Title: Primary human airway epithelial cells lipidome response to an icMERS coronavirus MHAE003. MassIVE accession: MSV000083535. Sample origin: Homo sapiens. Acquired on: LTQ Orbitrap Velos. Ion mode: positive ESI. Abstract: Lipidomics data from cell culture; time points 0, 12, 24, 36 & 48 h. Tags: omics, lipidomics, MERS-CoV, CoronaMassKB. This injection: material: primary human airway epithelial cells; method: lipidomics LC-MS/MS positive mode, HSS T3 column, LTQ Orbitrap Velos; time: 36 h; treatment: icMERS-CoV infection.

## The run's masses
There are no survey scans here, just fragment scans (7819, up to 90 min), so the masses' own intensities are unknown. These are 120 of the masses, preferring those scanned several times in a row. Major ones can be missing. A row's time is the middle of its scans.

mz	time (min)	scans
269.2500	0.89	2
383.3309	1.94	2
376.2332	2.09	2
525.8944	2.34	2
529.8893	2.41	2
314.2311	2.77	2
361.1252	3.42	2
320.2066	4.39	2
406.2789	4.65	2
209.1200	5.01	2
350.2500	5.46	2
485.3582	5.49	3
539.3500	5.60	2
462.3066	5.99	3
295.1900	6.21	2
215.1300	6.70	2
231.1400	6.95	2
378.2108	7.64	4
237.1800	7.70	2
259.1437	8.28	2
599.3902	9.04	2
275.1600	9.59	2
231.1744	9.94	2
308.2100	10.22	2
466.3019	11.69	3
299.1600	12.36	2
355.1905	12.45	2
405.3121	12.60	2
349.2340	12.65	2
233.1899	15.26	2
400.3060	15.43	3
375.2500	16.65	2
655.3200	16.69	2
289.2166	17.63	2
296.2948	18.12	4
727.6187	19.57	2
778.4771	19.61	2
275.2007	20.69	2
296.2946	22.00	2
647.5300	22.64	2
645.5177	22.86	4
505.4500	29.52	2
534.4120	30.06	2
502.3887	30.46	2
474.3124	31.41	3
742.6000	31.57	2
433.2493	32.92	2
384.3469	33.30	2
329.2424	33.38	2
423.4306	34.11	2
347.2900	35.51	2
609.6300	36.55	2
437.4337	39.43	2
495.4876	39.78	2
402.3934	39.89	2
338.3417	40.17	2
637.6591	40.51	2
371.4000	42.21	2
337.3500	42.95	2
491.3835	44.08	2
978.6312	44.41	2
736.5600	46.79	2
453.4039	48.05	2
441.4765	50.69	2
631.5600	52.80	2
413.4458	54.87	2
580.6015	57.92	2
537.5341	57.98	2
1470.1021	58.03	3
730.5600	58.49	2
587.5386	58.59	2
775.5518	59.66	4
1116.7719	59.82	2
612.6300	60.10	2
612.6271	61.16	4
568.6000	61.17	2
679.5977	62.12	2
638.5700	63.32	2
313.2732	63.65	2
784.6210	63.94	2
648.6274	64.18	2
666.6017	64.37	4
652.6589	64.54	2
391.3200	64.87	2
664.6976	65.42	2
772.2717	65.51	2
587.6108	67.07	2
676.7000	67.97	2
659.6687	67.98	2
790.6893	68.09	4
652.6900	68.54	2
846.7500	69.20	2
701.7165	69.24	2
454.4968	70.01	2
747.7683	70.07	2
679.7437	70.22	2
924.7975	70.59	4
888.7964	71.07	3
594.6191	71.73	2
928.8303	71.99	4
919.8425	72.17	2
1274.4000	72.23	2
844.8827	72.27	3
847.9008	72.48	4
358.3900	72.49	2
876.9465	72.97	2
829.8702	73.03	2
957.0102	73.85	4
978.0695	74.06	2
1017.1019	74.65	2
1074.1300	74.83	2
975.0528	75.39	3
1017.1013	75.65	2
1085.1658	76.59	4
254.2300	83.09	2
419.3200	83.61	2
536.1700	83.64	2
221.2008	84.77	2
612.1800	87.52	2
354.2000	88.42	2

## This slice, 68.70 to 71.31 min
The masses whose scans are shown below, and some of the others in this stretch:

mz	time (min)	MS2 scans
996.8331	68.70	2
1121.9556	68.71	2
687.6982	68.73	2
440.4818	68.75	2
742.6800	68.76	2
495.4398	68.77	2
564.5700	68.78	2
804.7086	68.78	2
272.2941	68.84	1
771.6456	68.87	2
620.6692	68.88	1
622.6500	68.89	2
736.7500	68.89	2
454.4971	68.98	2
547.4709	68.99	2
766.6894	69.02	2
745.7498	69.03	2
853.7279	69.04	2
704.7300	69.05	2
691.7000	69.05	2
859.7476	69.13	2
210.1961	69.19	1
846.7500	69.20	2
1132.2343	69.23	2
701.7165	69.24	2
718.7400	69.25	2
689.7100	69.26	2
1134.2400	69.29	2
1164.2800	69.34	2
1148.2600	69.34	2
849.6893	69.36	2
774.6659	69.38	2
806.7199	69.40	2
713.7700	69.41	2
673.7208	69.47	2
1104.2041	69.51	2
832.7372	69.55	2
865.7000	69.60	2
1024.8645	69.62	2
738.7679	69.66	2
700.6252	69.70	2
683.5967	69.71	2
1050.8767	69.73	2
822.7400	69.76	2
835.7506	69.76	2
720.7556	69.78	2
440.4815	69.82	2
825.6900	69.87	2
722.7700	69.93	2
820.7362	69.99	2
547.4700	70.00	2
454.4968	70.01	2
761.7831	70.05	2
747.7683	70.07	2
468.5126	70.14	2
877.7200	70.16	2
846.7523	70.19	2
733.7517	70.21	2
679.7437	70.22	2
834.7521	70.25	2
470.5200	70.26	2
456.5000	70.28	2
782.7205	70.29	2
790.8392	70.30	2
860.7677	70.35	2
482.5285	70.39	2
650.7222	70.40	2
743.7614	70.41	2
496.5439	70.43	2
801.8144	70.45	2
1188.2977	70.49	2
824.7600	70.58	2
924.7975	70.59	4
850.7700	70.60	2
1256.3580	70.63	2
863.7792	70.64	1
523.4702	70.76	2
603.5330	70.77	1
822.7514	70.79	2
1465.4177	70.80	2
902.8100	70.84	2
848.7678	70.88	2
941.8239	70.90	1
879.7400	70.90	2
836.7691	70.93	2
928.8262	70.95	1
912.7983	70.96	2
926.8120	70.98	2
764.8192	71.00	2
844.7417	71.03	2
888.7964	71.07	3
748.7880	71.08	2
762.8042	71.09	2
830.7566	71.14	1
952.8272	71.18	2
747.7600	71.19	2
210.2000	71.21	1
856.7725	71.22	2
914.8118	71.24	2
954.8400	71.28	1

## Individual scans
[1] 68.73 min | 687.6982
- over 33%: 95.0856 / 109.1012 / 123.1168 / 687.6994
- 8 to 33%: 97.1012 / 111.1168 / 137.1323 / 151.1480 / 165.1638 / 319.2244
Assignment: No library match. Ranked ion formulas (unconfirmed): C47H91O2+ 0.74. If right, neutral C47H90O2, [M+H]+. If C47H91O2+: peaks explained: 165.1638 C12H21+, 151.1480 C11H19+, 137.1323 C10H17+, 123.1168 C9H15+, 111.1168 C8H15+, 109.1012 C8H13+, 97.1012 C7H13+, 95.0856 C7H11+.

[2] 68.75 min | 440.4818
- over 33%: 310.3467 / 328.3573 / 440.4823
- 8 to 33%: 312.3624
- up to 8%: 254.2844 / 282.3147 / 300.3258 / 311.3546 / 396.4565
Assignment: The ion is C29H62NO+. (p = 1.00).
Peak formulas, by exact mass:
  440.4823 = precursor
  396.4565 = C27H58N+ (loss of C2H4O)
  328.3573 = C21H46NO+
  312.3624 = C21H46N+
  310.3467 = C21H44N+

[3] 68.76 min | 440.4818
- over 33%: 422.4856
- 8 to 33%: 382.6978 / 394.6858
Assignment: Tentative composition C29H62NO+.

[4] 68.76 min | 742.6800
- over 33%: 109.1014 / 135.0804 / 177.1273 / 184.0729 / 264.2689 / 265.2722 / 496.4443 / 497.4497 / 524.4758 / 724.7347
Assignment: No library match. No confident formula. Fragments with one fitting formula: 109.1014 C8H13+.

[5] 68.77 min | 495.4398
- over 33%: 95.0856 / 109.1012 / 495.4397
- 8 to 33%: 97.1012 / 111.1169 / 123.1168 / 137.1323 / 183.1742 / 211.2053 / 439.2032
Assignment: Tentative composition C31H59O4+.
Peak formulas, by exact mass:
  495.4397 = precursor
  211.2053 = C14H27O+
  183.1742 = C12H23O+
  137.1323 = C10H17+
  123.1168 = C9H15+
  111.1169 = C8H15+
  109.1012 = C8H13+
  97.1012 = C7H13+
  95.0856 = C7H11+

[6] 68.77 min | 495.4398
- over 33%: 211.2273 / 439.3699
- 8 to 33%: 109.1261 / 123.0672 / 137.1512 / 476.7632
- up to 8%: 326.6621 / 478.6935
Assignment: The ion is C31H59O4+. This scan alone may not settle the call.

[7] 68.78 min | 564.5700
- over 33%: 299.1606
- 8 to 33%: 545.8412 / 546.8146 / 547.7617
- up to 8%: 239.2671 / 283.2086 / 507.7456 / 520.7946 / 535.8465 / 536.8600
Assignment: The ion is C37H74NO2+. This scan alone may not settle the call.

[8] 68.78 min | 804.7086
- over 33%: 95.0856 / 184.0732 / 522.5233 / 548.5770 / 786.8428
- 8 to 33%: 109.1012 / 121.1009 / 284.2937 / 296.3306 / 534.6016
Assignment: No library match. No confident formula. Fragments with one fitting formula: 121.1009 C9H13+, 109.1012 C8H13+, 95.0856 C7H11+.

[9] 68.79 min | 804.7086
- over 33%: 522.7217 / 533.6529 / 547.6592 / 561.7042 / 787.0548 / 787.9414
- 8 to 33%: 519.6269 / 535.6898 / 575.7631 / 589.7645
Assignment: The ion is C50H94NO6+. This scan alone may not settle the call.

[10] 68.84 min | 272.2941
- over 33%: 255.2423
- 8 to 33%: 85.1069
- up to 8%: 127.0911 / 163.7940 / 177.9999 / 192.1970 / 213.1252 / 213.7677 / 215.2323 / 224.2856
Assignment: Tentative composition C17H38NO+. This scan alone may not settle the call. Some main peaks are unassigned, so the spectrum may be mixed.

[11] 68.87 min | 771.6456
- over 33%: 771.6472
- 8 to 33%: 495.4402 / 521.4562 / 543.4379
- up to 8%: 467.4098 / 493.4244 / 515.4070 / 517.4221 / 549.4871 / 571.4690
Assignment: Tentative composition C47H88NaO6+.
Peak formulas, by exact mass:
  771.6472 = precursor
  571.4690 = C35H64NaO4+
  543.4379 = C33H60NaO4+
  515.4070 = C31H56NaO4+

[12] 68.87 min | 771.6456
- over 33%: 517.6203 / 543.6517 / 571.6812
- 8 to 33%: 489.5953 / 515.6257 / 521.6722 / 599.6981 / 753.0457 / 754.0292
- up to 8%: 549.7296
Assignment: The ion is C47H88NaO6+. This scan alone may not settle the call.

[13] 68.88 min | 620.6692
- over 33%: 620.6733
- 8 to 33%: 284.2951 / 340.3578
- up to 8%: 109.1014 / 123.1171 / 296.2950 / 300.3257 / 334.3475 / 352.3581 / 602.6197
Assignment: Likely formula C42H85NO ([M+H]+, ion C42H86NO+). (p = 0.81).
Peak formulas, by exact mass:
  620.6733 = precursor
  352.3581 = C23H46NO+
  340.3578 = C22H46NO+
  334.3475 = C23H44N+
  300.3257 = C19H42NO+
  296.2950 = C19H38NO+
  284.2951 = C18H38NO+
  123.1171 = C9H15+
  109.1014 = C8H13+
Candidates for C42H85NO [M+H]+, with the chance of each:
  N-icosyldocosanamide, CCCCCCCCCCCCCCCCCCCCCC(=O)NCCCCCCCCCCCCCCCCCCCC, p=0.11
  N-tetracosyloctadecanamide, CCCCCCCCCCCCCCCCCCCCCCCCNC(=O)CCCCCCCCCCCCCCCCC, p=0.11
  something else, p=0.78

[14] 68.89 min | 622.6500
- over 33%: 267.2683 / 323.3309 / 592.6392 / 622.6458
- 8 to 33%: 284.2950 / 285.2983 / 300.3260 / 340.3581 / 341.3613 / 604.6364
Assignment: Likely formula C41H83NO2 ([M+H]+, ion C41H84NO2+). (p = 0.81).
Peak formulas, by exact mass:
  622.6458 = precursor
  604.6364 = C41H82NO+ (loss of H2O)
  592.6392 = C40H82NO+ (loss of CH2O)
  340.3581 = C22H46NO+
  323.3309 = C22H43O+
  300.3260 = C19H42NO+
  284.2950 = C18H38NO+
  267.2683 = C18H35O+

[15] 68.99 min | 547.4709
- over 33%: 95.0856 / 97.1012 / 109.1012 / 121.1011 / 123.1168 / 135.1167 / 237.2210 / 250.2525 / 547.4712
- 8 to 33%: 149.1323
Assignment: Likely formula C35H64O5 ([M+H-H2O]+, ion C35H63O4+). (p = 0.91). Likely class: Glycerolipids.
Peak formulas, by exact mass:
  547.4712 = precursor
  237.2210 = C16H29O+
  149.1323 = C11H17+
  135.1167 = C10H15+
  123.1168 = C9H15+
  121.1011 = C9H13+
  109.1012 = C8H13+
  97.1012 = C7H13+
  95.0856 = C7H11+

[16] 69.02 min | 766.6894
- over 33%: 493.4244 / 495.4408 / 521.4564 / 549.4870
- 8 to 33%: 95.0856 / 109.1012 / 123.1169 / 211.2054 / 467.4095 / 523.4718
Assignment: Lipid: TG 44:1 (C47H88O6, [M+NH4]+).
Peak formulas, by exact mass:
  549.4870 = C35H65O4+
  523.4718 = C33H63O4+
  521.4564 = C33H61O4+
  495.4408 = C31H59O4+
  493.4244 = C31H57O4+
  467.4095 = C29H55O4+
  211.2054 = C14H27O+
  123.1169 = C9H15+
  109.1012 = C8H13+
  95.0856 = C7H11+

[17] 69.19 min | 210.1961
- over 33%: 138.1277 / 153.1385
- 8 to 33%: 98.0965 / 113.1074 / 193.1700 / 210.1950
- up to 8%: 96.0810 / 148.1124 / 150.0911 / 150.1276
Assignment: Likely formula C12H23N3 ([M+H]+, ion C12H24N3+). (p = 0.85).
Peak formulas, by exact mass:
  210.1950 = precursor
  193.1700 = C12H21N2+ (loss of NH3)
  153.1385 = C9H17N2+ (loss of C3H7N)
  150.1276 = C10H16N+ (loss of C2H8N2)
  138.1277 = C9H16N+ (loss of C3H8N2)
  113.1074 = C6H13N2+ (loss of C6H11N)
  98.0965 = C6H12N+
  96.0810 = C6H10N+

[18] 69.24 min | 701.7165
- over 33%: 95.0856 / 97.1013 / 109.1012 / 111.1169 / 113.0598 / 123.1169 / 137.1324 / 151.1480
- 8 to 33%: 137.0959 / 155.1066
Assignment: Level 4: C48H93O2+.
Peak formulas, by exact mass:
  155.1066 = C9H15O2+
  151.1480 = C11H19+
  137.1324 = C10H17+
  137.0959 = C9H13O+
  123.1169 = C9H15+
  113.0598 = C6H9O2+
  111.1169 = C8H15+
  109.1012 = C8H13+
  97.1013 = C7H13+
  95.0856 = C7H11+

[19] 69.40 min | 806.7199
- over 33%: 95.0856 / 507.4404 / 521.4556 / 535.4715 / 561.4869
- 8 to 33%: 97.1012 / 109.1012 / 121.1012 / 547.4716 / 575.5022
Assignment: Level 3: TG 47:2 | C50H92O6 | [M+NH4]+.
Peak formulas, by exact mass:
  575.5022 = C37H67O4+
  561.4869 = C36H65O4+
  547.4716 = C35H63O4+
  535.4715 = C34H63O4+
  521.4556 = C33H61O4+
  507.4404 = C32H59O4+
  121.1012 = C9H13+
  109.1012 = C8H13+
  97.1012 = C7H13+
  95.0856 = C7H11+

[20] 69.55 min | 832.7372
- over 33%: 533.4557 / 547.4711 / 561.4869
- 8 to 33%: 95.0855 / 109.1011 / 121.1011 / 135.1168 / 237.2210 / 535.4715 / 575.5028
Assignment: Level 3: TG 49:3 | C52H94O6 | [M+NH4]+.
Peak formulas, by exact mass:
  575.5028 = C37H67O4+
  561.4869 = C36H65O4+
  547.4711 = C35H63O4+
  535.4715 = C34H63O4+
  533.4557 = C34H61O4+
  237.2210 = C16H29O+
  135.1168 = C10H15+
  121.1011 = C9H13+
  109.1011 = C8H13+
  95.0855 = C7H11+

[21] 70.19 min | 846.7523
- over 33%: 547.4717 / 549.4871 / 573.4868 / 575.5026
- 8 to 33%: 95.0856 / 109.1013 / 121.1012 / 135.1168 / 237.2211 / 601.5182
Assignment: triacylglycerol; TG 50:3; C53H96O6; [M+NH4]+. Only the total of carbons and double bonds is known.
Peak formulas, by exact mass:
  601.5182 = C39H69O4+
  575.5026 = C37H67O4+
  573.4868 = C37H65O4+
  549.4871 = C35H65O4+
  547.4717 = C35H63O4+
  237.2211 = C16H29O+
  135.1168 = C10H15+
  121.1012 = C9H13+
  109.1013 = C8H13+
  95.0856 = C7H11+

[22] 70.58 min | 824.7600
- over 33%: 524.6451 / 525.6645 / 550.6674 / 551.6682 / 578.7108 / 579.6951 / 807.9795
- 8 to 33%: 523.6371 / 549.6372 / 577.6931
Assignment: Tentative composition C51H100NO6+. What was isolated is the M+2 isotope of that ion.

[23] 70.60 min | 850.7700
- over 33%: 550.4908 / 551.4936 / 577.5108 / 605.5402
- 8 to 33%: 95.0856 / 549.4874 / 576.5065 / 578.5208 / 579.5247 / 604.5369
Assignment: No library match. No confident formula. Fragments with one fitting formula: 95.0856 C7H11+.

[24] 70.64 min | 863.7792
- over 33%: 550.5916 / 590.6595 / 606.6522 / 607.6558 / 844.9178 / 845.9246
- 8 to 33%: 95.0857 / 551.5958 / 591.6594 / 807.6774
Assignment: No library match. No confident formula. Fragments with one fitting formula: 95.0857 C7H11+.

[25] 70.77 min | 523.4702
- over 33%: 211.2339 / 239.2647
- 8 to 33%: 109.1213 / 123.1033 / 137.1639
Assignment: The ion is C33H63O4+. This scan alone may not settle the call.

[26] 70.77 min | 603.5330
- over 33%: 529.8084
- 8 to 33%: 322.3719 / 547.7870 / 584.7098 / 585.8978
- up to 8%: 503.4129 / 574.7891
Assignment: Tentative composition C39H71O4+.

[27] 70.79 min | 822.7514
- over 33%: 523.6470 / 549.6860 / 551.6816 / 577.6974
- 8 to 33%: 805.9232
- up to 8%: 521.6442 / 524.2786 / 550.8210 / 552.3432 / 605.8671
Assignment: The ion is C51H100NO6+. This scan alone may not settle the call.

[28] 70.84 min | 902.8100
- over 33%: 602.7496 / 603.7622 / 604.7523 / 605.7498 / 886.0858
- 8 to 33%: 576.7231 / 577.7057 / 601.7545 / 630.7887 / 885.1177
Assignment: Tentative composition C57H108NO6+. This scan alone may not settle the call.

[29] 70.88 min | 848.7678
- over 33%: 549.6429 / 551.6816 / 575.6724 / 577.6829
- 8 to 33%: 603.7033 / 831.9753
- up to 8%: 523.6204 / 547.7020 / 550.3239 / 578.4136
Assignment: Tentative composition C53H102NO6+.

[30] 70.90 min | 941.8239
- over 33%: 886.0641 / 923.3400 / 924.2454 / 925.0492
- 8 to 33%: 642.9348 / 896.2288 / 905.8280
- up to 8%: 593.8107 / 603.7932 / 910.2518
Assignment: Tentative composition C59H109N2O6+. This ion alone may not settle the call. Some main peaks are unassigned, so the spectrum may be mixed.

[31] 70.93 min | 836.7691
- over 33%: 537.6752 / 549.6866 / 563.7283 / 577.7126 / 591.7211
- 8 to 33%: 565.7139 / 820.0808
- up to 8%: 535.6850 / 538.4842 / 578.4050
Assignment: The ion is C52H102NO6+. This scan alone may not settle the call.

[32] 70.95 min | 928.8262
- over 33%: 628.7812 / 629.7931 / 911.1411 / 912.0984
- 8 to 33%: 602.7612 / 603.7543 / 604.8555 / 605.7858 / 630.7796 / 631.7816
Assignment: Tentative composition C59H110NO6+. This scan alone may not settle the call.

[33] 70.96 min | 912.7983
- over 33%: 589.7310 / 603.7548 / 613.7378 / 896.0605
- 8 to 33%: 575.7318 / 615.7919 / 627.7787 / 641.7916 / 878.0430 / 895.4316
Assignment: Tentative composition C58H106NO6+.

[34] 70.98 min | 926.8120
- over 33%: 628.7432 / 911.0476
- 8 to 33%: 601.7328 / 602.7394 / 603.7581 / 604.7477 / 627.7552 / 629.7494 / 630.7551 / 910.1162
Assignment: Tentative composition C59H108NO6+.

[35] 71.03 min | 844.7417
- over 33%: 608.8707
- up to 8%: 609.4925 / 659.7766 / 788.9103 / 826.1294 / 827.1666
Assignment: Tentative composition C53H98NO6+. This scan alone may not settle the call. Some main peaks are unassigned, so the spectrum may be mixed.

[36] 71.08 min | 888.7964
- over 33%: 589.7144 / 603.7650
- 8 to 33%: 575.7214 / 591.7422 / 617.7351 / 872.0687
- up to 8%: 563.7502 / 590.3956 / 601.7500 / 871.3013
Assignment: Tentative composition C56H106NO6+. This scan alone may not settle the call.

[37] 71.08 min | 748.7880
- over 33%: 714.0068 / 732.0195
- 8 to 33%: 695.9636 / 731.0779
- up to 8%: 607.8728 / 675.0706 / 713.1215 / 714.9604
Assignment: Tentative composition C50H102NO2+. This scan alone may not settle the call. Some main peaks are unassigned, so the spectrum may be mixed.

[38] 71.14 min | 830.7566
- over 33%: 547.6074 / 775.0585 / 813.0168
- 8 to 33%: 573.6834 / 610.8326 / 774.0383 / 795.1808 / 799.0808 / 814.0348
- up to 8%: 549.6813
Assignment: Tentative composition C53H100NO5+. This scan alone may not settle the call.

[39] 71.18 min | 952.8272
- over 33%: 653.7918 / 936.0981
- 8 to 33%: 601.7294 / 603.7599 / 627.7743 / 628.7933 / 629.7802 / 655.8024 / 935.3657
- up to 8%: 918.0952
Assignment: Tentative composition C61H110NO6+. This scan alone may not settle the call. Some main peaks are unassigned, so the spectrum may be mixed.

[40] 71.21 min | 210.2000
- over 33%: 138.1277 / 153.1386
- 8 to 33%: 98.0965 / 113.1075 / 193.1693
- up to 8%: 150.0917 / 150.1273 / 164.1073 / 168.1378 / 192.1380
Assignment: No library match. No confident formula.

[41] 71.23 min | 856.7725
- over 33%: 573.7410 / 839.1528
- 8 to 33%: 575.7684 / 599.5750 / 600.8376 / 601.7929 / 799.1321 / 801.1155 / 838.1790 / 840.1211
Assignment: Tentative composition C55H102NO5+. This scan alone may not settle the call.

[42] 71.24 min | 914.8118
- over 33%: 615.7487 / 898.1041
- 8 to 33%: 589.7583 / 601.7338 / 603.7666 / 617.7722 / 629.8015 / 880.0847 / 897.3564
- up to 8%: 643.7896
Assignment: Tentative composition C58H108NO6+. This scan alone may not settle the call.

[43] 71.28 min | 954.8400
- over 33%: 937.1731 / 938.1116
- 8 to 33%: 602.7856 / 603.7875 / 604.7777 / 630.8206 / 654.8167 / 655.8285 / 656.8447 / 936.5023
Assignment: Tentative composition C61H112NO6+. This scan alone may not settle the call. Some main peaks are unassigned, so the spectrum may be mixed.

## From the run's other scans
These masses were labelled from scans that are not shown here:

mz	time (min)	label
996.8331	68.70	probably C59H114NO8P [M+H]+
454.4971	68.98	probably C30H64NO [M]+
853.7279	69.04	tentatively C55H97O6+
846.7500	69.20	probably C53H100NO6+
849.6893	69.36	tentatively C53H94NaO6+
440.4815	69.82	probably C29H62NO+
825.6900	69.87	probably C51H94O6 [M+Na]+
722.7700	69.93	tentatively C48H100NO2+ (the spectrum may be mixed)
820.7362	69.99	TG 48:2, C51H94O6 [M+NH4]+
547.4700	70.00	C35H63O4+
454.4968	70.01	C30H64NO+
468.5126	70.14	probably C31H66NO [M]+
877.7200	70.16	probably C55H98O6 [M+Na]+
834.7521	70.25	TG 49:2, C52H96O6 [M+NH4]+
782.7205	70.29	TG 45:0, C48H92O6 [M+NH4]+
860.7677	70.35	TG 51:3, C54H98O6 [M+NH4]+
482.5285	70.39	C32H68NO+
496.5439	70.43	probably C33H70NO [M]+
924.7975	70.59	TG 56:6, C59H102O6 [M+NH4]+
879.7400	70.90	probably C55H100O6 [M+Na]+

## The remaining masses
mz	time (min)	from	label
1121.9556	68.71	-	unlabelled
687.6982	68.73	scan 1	unlabelled
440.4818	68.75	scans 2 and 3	C29H62NO+
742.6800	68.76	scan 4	unlabelled
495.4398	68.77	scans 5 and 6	tentatively C31H59O4+
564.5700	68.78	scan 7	probably C37H74NO2+
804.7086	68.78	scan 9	probably C50H94NO6+
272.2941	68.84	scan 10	tentatively C17H38NO+ (the spectrum may be mixed)
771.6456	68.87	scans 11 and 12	tentatively C47H88NaO6+
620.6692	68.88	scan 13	probably C42H85NO [M+H]+
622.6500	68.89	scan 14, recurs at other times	probably C41H83NO2 [M+H]+ (perhaps background, or a peak's tail)
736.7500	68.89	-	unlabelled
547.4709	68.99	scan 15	probably C35H64O5 [M+H-H2O]+
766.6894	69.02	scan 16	TG 44:1, C47H88O6 [M+NH4]+
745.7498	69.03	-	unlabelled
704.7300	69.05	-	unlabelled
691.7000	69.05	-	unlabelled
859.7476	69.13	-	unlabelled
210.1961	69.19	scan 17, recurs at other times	probably C12H23N3 [M+H]+ (perhaps background, or a peak's tail)
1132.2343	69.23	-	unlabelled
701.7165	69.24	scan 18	C48H93O2+
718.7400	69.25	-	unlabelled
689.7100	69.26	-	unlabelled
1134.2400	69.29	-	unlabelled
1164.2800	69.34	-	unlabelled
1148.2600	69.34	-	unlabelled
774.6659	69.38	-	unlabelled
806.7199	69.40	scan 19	TG 47:2, C50H92O6 [M+NH4]+
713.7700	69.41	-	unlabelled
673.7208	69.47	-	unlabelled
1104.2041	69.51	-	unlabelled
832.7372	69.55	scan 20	TG 49:3, C52H94O6 [M+NH4]+
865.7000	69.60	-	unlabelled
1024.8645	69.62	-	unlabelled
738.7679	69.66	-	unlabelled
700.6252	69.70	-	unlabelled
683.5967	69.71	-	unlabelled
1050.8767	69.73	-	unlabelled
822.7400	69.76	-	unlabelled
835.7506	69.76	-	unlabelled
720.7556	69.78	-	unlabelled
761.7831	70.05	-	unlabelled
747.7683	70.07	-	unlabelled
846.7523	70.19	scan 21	TG 50:3, C53H96O6 [M+NH4]+
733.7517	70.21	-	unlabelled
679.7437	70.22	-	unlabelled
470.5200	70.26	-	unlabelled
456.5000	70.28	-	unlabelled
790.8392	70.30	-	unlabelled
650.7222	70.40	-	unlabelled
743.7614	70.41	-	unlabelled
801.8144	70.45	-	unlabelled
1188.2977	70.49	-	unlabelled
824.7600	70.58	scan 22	perhaps an isotope peak of C51H100NO6+
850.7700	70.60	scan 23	unlabelled
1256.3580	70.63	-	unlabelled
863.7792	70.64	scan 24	unlabelled
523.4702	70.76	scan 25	probably C33H63O4+
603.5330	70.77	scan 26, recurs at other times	tentatively C39H71O4+ (perhaps background, or a peak's tail)
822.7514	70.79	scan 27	probably C51H100NO6+
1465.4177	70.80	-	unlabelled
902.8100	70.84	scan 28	tentatively C57H108NO6+
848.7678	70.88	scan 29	tentatively C53H102NO6+
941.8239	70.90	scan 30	tentatively C59H109N2O6+ (the spectrum may be mixed)
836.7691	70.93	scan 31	probably C52H102NO6+
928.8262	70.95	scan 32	tentatively C59H110NO6+
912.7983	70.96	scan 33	tentatively C58H106NO6+
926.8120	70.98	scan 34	tentatively C59H108NO6+
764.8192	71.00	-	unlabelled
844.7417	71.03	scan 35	tentatively C53H98NO6+ (the spectrum may be mixed)
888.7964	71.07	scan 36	tentatively C56H106NO6+
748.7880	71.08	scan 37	tentatively C50H102NO2+ (the spectrum may be mixed)
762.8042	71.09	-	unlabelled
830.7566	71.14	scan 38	tentatively C53H100NO5+
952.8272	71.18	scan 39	tentatively C61H110NO6+ (the spectrum may be mixed)
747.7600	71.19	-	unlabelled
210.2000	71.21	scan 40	unlabelled
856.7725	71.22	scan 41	tentatively C55H102NO5+
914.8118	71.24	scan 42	tentatively C58H108NO6+
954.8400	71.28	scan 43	tentatively C61H112NO6+ (the spectrum may be mixed)